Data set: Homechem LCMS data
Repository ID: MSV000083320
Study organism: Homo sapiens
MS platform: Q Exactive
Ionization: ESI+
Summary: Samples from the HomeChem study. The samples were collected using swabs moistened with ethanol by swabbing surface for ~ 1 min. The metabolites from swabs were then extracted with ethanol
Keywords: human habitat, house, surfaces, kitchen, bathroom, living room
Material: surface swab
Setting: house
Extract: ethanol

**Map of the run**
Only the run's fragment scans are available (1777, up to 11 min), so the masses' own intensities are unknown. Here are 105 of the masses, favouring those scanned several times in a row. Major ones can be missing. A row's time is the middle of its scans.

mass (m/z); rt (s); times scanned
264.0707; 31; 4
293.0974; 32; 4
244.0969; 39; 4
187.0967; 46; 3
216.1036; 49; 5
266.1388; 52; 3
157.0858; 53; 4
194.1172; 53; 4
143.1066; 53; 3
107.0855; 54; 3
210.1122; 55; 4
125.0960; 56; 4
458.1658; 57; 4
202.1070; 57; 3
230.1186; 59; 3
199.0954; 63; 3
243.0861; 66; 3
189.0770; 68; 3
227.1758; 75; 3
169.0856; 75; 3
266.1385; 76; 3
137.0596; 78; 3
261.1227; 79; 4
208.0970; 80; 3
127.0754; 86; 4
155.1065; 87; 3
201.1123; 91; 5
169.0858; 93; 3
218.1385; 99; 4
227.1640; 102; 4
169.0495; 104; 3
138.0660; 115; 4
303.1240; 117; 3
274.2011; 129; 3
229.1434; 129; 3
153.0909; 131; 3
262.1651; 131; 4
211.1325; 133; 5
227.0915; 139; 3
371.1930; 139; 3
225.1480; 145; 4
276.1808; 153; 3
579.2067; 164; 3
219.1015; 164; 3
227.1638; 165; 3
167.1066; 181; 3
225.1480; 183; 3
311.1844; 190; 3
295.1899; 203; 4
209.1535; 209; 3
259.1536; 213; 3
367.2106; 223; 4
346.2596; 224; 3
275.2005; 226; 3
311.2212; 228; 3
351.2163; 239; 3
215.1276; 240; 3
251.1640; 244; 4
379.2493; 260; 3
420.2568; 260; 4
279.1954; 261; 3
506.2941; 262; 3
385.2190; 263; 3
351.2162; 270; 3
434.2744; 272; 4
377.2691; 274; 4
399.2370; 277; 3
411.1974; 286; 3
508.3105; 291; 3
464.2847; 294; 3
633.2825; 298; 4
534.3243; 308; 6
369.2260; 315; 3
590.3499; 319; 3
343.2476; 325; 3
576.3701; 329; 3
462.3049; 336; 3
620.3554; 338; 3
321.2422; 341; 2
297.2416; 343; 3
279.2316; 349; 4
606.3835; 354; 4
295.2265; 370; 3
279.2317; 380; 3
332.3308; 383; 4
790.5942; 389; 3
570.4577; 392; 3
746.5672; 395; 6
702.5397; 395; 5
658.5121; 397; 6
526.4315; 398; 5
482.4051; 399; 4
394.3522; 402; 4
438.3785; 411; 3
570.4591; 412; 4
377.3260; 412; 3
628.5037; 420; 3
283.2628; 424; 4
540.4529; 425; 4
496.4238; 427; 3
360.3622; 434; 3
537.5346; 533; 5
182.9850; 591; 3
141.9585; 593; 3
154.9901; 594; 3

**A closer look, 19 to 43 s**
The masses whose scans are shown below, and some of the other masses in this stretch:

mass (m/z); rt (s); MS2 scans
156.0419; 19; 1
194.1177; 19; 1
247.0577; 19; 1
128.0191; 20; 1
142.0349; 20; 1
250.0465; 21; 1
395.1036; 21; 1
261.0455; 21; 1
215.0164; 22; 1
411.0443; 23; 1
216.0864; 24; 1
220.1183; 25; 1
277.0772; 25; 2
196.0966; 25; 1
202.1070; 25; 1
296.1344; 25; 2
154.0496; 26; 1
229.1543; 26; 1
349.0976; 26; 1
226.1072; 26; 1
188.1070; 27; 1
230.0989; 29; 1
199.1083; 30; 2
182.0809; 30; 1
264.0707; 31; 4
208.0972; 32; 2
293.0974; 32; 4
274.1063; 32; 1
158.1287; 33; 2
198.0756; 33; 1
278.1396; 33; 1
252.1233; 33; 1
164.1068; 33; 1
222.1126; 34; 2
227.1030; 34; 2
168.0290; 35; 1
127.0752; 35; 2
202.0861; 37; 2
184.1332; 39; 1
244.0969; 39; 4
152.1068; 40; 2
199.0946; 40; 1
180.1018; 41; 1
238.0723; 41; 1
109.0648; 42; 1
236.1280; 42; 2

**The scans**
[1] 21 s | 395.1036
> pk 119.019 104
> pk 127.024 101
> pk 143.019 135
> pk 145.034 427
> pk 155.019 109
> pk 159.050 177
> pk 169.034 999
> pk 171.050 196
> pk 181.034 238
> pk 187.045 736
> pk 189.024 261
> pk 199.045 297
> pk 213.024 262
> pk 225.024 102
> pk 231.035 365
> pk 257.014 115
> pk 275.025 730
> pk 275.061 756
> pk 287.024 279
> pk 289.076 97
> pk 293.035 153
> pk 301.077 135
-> Ranked ion formulas (unconfirmed): C19H20N2NaO4S+ 0.18.

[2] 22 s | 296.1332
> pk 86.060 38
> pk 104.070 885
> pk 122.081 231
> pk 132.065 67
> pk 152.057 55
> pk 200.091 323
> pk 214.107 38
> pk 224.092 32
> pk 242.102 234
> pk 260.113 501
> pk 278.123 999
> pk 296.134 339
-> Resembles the [M+H]+ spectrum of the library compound (O=CC(NCC(O)C(O)CO)C(O)C(O)C(O)CO, m/z 284.1340); the precursor differs by +C. 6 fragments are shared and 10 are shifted. That gives C11H21NO8 ([M+H]+). Treat the relationship as a lead only.
Peak formulas, by exact mass: 86.060: C4H8NO+; 104.070: C4H10NO2+; 122.081: C4H12NO3+; 132.065: C5H10NO3+; 200.091: C9H14NO4+; 214.107: C10H16NO4+; 224.092: C11H14NO4+; 242.102: C11H16NO5+ loss of 3 H2O; 260.113: C11H18NO6+ loss of 2 H2O; 278.123: C11H20NO7+ loss of H2O; 296.134: C11H22NO8+ precursor

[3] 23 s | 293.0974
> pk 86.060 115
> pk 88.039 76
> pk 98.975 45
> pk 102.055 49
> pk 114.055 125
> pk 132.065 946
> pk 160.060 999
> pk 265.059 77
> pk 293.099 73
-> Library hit: EDTA; C10H16N2O8; [M+H]+; O=C(O)CN(CCN(CC(=O)O)CC(=O)O)CC(=O)O. Belongs to Organic acids and derivatives / Carboxylic acids and derivatives.
Peak formulas, by exact mass: 86.060: C4H8NO+; 88.039: C3H6NO2+; 102.055: C4H8NO2+; 114.055: C5H8NO2+; 132.065: C5H10NO3+; 160.060: C6H10NO4+ from *CCN(CC(=O)O)CC(=O)O; 293.099: C10H17N2O8+ precursor

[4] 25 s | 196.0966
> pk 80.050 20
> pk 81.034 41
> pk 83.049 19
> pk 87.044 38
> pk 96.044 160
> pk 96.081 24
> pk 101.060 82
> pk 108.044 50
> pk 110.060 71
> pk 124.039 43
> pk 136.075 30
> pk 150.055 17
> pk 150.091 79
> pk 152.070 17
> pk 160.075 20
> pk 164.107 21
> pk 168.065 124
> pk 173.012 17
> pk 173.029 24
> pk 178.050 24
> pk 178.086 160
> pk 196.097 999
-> The ion is C10H14NO3+.
Peak formulas, by exact mass: 80.050: C5H6N+; 81.034: C5H5O+; 83.049: C5H7O+; 87.044: C4H7O2+; 96.044: C5H6NO+; 96.081: C6H10N+; 101.060: C5H9O2+ loss of C5H5NO; 108.044: C6H6NO+ loss of C4H8O2; 110.060: C6H8NO+ loss of C4H6O2; 124.039: C6H6NO2+ loss of C4H8O; 136.075: C8H10NO+ loss of C2H4O2; 150.055: C8H8NO2+ loss of C2H6O; 150.091: C9H12NO+ loss of CH2O2; 152.070: C8H10NO2+ loss of C2H4O; 160.075: C10H10NO+ loss of 2 H2O; 168.065: C8H10NO3+ loss of C2H4; 178.086: C10H12NO2+ loss of H2O; 196.097: C10H14NO3+ precursor

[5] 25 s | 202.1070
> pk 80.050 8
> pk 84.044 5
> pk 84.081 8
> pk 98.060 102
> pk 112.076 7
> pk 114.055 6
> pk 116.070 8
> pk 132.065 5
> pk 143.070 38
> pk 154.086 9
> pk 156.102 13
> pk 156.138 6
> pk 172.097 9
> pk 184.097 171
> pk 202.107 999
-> The ion is C9H16NO4+.
Peak formulas, by exact mass: 80.050: C5H6N+; 84.081: C5H10N+; 98.060: C5H8NO+; 116.070: C5H10NO2+ loss of C4H6O2; 143.070: C7H11O3+ loss of C2H5NO; 154.086: C8H12NO2+ loss of CH4O2; 156.102: C8H14NO2+ loss of CH2O2; 172.097: C8H14NO3+ loss of CH2O; 184.097: C9H14NO3+ loss of H2O; 202.107: C9H16NO4+ precursor

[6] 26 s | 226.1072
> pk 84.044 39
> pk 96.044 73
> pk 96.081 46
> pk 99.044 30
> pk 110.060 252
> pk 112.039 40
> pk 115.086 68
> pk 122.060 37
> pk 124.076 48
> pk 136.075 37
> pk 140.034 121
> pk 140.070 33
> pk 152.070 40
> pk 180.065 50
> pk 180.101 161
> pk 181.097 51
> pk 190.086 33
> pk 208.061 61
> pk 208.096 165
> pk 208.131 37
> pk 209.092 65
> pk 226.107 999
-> Likely formula C11H15NO4 ([M+H]+, ion C11H16NO4+).
Peak formulas, by exact mass: 84.044: C4H6NO+; 96.044: C5H6NO+; 96.081: C6H10N+; 99.044: C5H7O2+; 110.060: C6H8NO+; 112.039: C5H6NO2+; 122.060: C7H8NO+; 124.076: C7H10NO+; 136.075: C8H10NO+ loss of C3H6O3; 140.034: C6H6NO3+ loss of C5H10O; 140.070: C7H10NO2+ loss of C4H6O2; 152.070: C8H10NO2+ loss of C3H6O2; 180.065: C9H10NO3+ loss of C2H6O; 180.101: C10H14NO2+ loss of CH2O2; 190.086: C11H12NO2+ loss of 2 H2O; 208.096: C11H14NO3+ loss of H2O; 226.107: C11H16NO4+ precursor

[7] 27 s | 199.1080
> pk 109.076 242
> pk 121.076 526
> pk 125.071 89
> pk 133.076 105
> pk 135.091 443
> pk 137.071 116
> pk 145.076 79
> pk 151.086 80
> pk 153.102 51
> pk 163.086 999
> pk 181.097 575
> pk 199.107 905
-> Likely formula C9H14N2O3 ([M+H]+, ion C9H15N2O3+). Likely class: Diazines.
Ranked candidates for C9H14N2O3 [M+H]+: 2-Methyl-3-(2',3',4'-trihydroxybutyl)pyrazine, Cc1nccnc1CC(O)C(O)CO (0.26); 4-(6-methylpyrazin-2-yl)butane-1,2,3-triol, Cc1cncc(CC(O)C(O)CO)n1 (0.22); not listed (0.52)
Peak formulas, by exact mass: 109.076: C6H9N2+ loss of C3H6O3; 121.076: C7H9N2+ loss of C2H6O3; 125.071: C6H9N2O+ loss of C3H6O2; 133.076: C8H9N2+; 137.071: C7H9N2O+ loss of C2H6O2; 145.076: C9H9N2+ loss of 3 H2O; 151.086: C8H11N2O+ loss of CH4O2; 153.102: C8H13N2O+ loss of CH2O2; 163.086: C9H11N2O+ loss of 2 H2O; 181.097: C9H13N2O2+ loss of H2O; 199.107: C9H15N2O3+ precursor

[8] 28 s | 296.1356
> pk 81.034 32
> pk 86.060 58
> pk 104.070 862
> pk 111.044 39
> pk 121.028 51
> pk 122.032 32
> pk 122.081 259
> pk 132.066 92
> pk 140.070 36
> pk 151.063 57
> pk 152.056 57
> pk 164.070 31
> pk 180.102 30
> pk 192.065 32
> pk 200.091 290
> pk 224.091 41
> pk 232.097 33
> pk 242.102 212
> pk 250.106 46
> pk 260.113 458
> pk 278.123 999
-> Likely formula C11H21NO8 ([M+H]+, ion C11H22NO8+). Likely class: Organooxygen compounds.
Peak formulas, by exact mass: 86.060: C4H8NO+; 104.070: C4H10NO2+; 121.028: C7H5O2+; 122.081: C4H12NO3+; 132.066: C5H10NO3+; 200.091: C9H14NO4+; 224.091: C11H14NO4+; 242.102: C11H16NO5+ loss of 3 H2O; 260.113: C11H18NO6+ loss of 2 H2O; 278.123: C11H20NO7+ loss of H2O

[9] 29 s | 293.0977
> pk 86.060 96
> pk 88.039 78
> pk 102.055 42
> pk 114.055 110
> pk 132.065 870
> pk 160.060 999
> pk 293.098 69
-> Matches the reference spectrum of EDTA. Formula C10H16N2O8, ion [M+H]+, structure O=C(O)CN(CCN(CC(=O)O)CC(=O)O)CC(=O)O. Class: Organic acids and derivatives / Carboxylic acids and derivatives.
Peak formulas, by exact mass: 86.060: C4H8NO+; 88.039: C3H6NO2+; 102.055: C4H8NO2+; 114.055: C5H8NO2+; 132.065: C5H10NO3+; 160.060: C6H10NO4+ from *CCN(CC(=O)O)CC(=O)O; 293.098: C10H17N2O8+ precursor

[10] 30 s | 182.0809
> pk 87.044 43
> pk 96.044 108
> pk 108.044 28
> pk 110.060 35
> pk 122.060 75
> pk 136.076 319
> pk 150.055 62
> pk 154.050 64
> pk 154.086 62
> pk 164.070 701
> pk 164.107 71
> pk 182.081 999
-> Likely formula C9H11NO3 ([M+H]+, ion C9H12NO3+).
Peak formulas, by exact mass: 87.044: C4H7O2+ loss of C5H5NO; 96.044: C5H6NO+ loss of C4H6O2; 110.060: C6H8NO+ loss of C3H4O2; 122.060: C7H8NO+ loss of C2H4O2; 136.076: C8H10NO+ loss of CH2O2; 150.055: C8H8NO2+ loss of CH4O; 154.050: C7H8NO3+ loss of C2H4; 154.086: C8H12NO2+ loss of CO; 164.070: C9H10NO2+ loss of H2O; 182.081: C9H12NO3+ precursor

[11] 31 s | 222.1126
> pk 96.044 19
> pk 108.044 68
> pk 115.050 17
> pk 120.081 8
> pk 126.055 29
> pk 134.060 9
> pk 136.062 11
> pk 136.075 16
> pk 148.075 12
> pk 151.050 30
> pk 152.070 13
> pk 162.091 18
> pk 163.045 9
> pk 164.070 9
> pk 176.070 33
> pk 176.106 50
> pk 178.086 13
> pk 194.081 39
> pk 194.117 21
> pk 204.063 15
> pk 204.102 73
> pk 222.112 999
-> Likely formula C12H15NO3 ([M+H]+, ion C12H16NO3+).
Peak formulas, by exact mass: 96.044: C5H6NO+; 108.044: C6H6NO+; 120.081: C8H10N+; 126.055: C6H8NO2+ loss of C6H8O; 134.060: C8H8NO+ loss of C4H8O2; 136.075: C8H10NO+ loss of C4H6O2; 148.075: C9H10NO+ loss of C3H6O2; 152.070: C8H10NO2+ loss of C4H6O; 162.091: C10H12NO+ loss of C2H4O2; 164.070: C9H10NO2+ loss of C3H6O; 176.070: C10H10NO2+ loss of C2H6O; 176.106: C11H14NO+ loss of CH2O2; 178.086: C10H12NO2+ loss of C2H4O; 194.081: C10H12NO3+ loss of C2H4; 194.117: C11H16NO2+ loss of CO; 204.102: C12H14NO2+ loss of H2O; 222.112: C12H16NO3+ precursor

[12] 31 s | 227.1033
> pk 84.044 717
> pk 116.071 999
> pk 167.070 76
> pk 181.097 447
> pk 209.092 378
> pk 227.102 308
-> C10H14N2O4, [M+H]+: PyroGlu-Pro or an isomer (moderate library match). O=C1CCC(C(=O)N2CCCC2C(=O)O)N1. (Carboxylic acids and derivatives).
Peak formulas, by exact mass: 84.044: C4H6NO+; 116.071: C5H10NO2+; 167.070: C9H11O3+ loss of CH4N2O; 181.097: C9H13N2O2+ loss of CH2O2; 209.092: C10H13N2O3+ loss of H2O; 227.102: C10H15N2O4+ precursor

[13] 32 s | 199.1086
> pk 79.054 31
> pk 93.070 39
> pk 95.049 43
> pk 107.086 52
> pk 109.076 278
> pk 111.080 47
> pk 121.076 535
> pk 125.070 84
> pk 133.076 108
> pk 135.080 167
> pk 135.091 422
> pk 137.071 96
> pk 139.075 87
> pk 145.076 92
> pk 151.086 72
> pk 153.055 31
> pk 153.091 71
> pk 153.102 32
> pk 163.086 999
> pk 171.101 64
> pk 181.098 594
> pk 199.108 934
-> Likely formula C9H14N2O3 ([M+H]+, ion C9H15N2O3+). Likely class: Diazines.
Ranked candidates for C9H14N2O3 [M+H]+: 2-Methyl-3-(2',3',4'-trihydroxybutyl)pyrazine, Cc1nccnc1CC(O)C(O)CO (0.26); 4-(6-methylpyrazin-2-yl)butane-1,2,3-triol, Cc1cncc(CC(O)C(O)CO)n1 (0.22); not listed (0.52)
Peak formulas, by exact mass: 95.049: C6H7O+; 107.086: C8H11+ loss of CH4N2O3; 109.076: C6H9N2+ loss of C3H6O3; 121.076: C7H9N2+ loss of C2H6O3; 125.070: C6H9N2O+ loss of C3H6O2; 133.076: C8H9N2+; 137.071: C7H9N2O+ loss of C2H6O2; 139.075: C8H11O2+ loss of CH4N2O; 145.076: C9H9N2+ loss of 3 H2O; 151.086: C8H11N2O+ loss of CH4O2; 163.086: C9H11N2O+ loss of 2 H2O; 181.098: C9H13N2O2+ loss of H2O; 199.108: C9H15N2O3+ precursor

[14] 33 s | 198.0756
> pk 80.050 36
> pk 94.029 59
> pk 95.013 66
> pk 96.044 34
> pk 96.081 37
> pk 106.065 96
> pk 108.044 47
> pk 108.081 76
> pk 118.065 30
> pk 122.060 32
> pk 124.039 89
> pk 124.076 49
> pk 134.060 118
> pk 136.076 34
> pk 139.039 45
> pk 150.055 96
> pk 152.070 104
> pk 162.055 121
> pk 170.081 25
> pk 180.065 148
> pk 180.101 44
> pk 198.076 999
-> The ion is C9H12NO4+.
Peak formulas, by exact mass: 80.050: C5H6N+; 94.029: C5H4NO+; 95.013: C5H3O2+; 96.044: C5H6NO+; 96.081: C6H10N+; 106.065: C7H8N+ loss of C2H4O4; 108.044: C6H6NO+ loss of C3H6O3; 108.081: C7H10N+ loss of C2H2O4; 118.065: C8H8N+ loss of CH4O4; 122.060: C7H8NO+ loss of C2H4O3; 124.039: C6H6NO2+ loss of C3H6O2; 124.076: C7H10NO+ loss of C2H2O3; 134.060: C8H8NO+ loss of CH2O2 + H2O; 136.076: C8H10NO+ loss of CH2O3; 139.039: C7H7O3+ loss of C2H5NO; 150.055: C8H8NO2+ loss of CH4O2; 152.070: C8H10NO2+ loss of CH2O2; 162.055: C9H8NO2+ loss of 2 H2O; 170.081: C8H12NO3+ loss of CO; 180.065: C9H10NO3+ loss of H2O; 198.076: C9H12NO4+ precursor

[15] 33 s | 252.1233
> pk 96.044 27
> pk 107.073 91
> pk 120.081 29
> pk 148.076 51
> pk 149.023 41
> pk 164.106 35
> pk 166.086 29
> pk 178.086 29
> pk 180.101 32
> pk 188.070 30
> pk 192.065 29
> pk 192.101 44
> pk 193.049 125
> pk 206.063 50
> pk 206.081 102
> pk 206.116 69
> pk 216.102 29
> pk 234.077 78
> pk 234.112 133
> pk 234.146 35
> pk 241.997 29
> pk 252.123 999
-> The ion is C13H18NO4+.
Peak formulas, by exact mass: 96.044: C5H6NO+; 107.073: C7H9N+•; 120.081: C8H10N+; 148.076: C9H10NO+; 149.023: C8H5O3+; 164.106: C10H14NO+ loss of C3H4O3; 166.086: C9H12NO2+ loss of C4H6O2; 178.086: C10H12NO2+ loss of C3H6O2; 180.101: C10H14NO2+ loss of C3H4O2; 188.070: C11H10NO2+; 192.065: C10H10NO3+ loss of C3H8O; 192.101: C11H14NO2+ loss of C2H4O2; 193.049: C10H9O4+ loss of C3H9N; 206.081: C11H12NO3+ loss of C2H6O; 216.102: C13H14NO2+ loss of 2 H2O; 234.112: C13H16NO3+ loss of H2O; 252.123: C13H18NO4+ precursor

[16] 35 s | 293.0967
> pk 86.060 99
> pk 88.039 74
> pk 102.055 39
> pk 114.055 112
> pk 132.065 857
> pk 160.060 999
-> EDTA, C10H16N2O8, [M+H]+, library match (level 2). SMILES O=C(O)CN(CCN(CC(=O)O)CC(=O)O)CC(=O)O. Compound class: Organic acids and derivatives / Carboxylic acids and derivatives.
Peak formulas, by exact mass: 86.060: C4H8NO+; 88.039: C3H6NO2+; 102.055: C4H8NO2+; 114.055: C5H8NO2+; 132.065: C5H10NO3+; 160.060: C6H10NO4+ from *CCN(CC(=O)O)CC(=O)O

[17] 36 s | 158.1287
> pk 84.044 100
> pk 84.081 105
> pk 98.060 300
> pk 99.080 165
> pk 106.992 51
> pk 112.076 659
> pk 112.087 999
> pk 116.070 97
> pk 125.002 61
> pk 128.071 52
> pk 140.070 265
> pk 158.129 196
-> The ion is C7H16N3O+.
Peak formulas, by exact mass: 84.044: C4H6NO+ loss of C3H10N2; 84.081: C5H10N+ loss of C2H6N2O; 98.060: C5H8NO+ loss of C2H8N2; 99.080: C6H11O+ loss of CH5N3; 112.076: C6H10NO+ loss of CH6N2; 112.087: C5H10N3+ loss of C2H6O; 158.129: C7H16N3O+ precursor

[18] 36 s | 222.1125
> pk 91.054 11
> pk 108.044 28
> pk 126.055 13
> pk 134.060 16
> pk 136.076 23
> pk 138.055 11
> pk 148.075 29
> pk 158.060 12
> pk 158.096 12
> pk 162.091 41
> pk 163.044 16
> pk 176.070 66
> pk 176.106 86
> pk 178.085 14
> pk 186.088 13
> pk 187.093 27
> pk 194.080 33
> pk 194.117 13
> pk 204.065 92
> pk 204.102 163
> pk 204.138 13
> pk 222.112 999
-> The ion is C12H16NO3+.
Peak formulas, by exact mass: 91.054: C7H7+; 108.044: C6H6NO+; 126.055: C6H8NO2+ loss of C6H8O; 134.060: C8H8NO+ loss of C4H8O2; 136.076: C8H10NO+ loss of C4H6O2; 138.055: C7H8NO2+ loss of C5H8O; 148.075: C9H10NO+ loss of C3H6O2; 158.060: C10H8NO+; 158.096: C11H12N+ loss of CH2O2 + H2O; 162.091: C10H12NO+ loss of C2H4O2; 176.070: C10H10NO2+ loss of C2H6O; 176.106: C11H14NO+ loss of CH2O2; 178.085: C10H12NO2+ loss of C2H4O; 194.080: C10H12NO3+ loss of C2H4; 194.117: C11H16NO2+ loss of CO; 204.102: C12H14NO2+ loss of H2O; 222.112: C12H16NO3+ precursor

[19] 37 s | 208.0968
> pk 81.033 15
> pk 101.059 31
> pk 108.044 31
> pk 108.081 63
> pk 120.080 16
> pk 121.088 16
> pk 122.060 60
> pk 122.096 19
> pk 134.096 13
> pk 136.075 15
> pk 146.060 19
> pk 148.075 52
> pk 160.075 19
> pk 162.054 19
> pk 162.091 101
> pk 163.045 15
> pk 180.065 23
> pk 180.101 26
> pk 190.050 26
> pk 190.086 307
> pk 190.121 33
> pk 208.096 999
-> The ion is C11H14NO3+.
Peak formulas, by exact mass: 81.033: C5H5O+; 101.059: C5H9O2+; 108.044: C6H6NO+; 108.081: C7H10N+; 120.080: C8H10N+ loss of C3H4O3; 122.060: C7H8NO+ loss of C4H6O2; 122.096: C8H12N+ loss of C3H2O3; 134.096: C9H12N+ loss of C2H2O3; 136.075: C8H10NO+ loss of C3H4O2; 146.060: C9H8NO+ loss of C2H6O2; 148.075: C9H10NO+ loss of C2H4O2; 160.075: C10H10NO+ loss of CH4O2; 162.054: C9H8NO2+ loss of C2H6O; 162.091: C10H12NO+ loss of CH2O2; 180.065: C9H10NO3+ loss of C2H4; 180.101: C10H14NO2+ loss of CO; 190.086: C11H12NO2+ loss of H2O; 208.096: C11H14NO3+ precursor

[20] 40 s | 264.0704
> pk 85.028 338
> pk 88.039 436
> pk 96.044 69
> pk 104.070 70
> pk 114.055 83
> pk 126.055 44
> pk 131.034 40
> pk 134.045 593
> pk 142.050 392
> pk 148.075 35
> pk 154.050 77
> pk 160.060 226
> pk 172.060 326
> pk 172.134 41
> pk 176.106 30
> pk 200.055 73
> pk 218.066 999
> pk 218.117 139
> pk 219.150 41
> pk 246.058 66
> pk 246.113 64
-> The ion is C9H14NO8+. Likely class: Carboxylic acids and derivatives.
Peak formulas, by exact mass: 85.028: C4H5O2+; 88.039: C3H6NO2+; 96.044: C5H6NO+; 104.070: C4H10NO2+; 114.055: C5H8NO2+; 126.055: C6H8NO2+; 131.034: C5H7O4+; 134.045: C4H8NO4+; 142.050: C6H8NO3+; 154.050: C7H8NO3+; 160.060: C6H10NO4+; 172.060: C7H10NO4+ loss of C2H4O4; 200.055: C8H10NO5+ loss of CH2O2 + H2O; 218.066: C8H12NO6+ loss of CH2O2

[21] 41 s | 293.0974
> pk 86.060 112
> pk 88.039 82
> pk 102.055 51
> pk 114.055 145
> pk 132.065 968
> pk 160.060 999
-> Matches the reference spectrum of EDTA. Formula C10H16N2O8, ion [M+H]+, structure C(C(=O)O)N(CCN(CC(=O)O)CC(=O)O)CC(=O)O. Class: Carboxylic acids and derivatives.
Peak formulas, by exact mass: 86.060: C4H8NO+; 88.039: C3H6NO2+; 102.055: C4H8NO2+; 114.055: C5H8NO2+; 132.065: C5H10NO3+; 160.060: C6H10NO4+ from *CCN(CC(=O)O)CC(=O)O

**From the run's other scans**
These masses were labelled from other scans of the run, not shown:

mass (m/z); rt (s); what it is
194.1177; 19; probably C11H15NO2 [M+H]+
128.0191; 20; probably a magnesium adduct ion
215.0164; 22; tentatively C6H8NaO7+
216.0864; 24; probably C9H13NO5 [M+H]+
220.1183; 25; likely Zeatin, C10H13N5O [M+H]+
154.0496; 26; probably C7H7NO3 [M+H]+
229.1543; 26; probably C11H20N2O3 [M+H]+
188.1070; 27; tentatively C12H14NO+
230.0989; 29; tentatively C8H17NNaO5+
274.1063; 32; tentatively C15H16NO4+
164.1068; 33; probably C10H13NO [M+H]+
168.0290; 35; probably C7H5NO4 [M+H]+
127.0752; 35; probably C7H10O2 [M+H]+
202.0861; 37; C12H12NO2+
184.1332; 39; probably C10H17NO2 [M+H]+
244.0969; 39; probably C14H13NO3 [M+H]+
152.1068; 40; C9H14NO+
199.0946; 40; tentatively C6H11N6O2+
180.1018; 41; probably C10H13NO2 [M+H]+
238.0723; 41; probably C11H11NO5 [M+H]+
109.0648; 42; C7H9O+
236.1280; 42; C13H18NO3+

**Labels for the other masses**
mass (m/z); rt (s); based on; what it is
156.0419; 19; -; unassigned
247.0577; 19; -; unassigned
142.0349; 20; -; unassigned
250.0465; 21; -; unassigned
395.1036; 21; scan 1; unassigned
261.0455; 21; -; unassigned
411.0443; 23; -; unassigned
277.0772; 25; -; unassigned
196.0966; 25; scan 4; C10H14NO3+
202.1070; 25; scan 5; C9H16NO4+
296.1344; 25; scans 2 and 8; probably C11H21NO8 [M+H]+
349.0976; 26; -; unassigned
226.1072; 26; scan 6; probably C11H15NO4 [M+H]+
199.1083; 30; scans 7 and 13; probably C9H14N2O3 [M+H]+
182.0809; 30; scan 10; probably C9H11NO3 [M+H]+
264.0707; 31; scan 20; C9H14NO8+
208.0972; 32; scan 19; C11H14NO3+
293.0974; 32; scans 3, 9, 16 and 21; putatively EDTA, C10H16N2O8 [M+H]+, usually a lab contaminant
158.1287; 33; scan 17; C7H16N3O+
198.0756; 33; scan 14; C9H12NO4+
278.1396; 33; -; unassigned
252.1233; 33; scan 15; C13H18NO4+
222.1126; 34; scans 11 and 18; probably C12H15NO3 [M+H]+
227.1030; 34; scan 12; tentatively PyroGlu-Pro or an isomer, C10H14N2O4 [M+H]+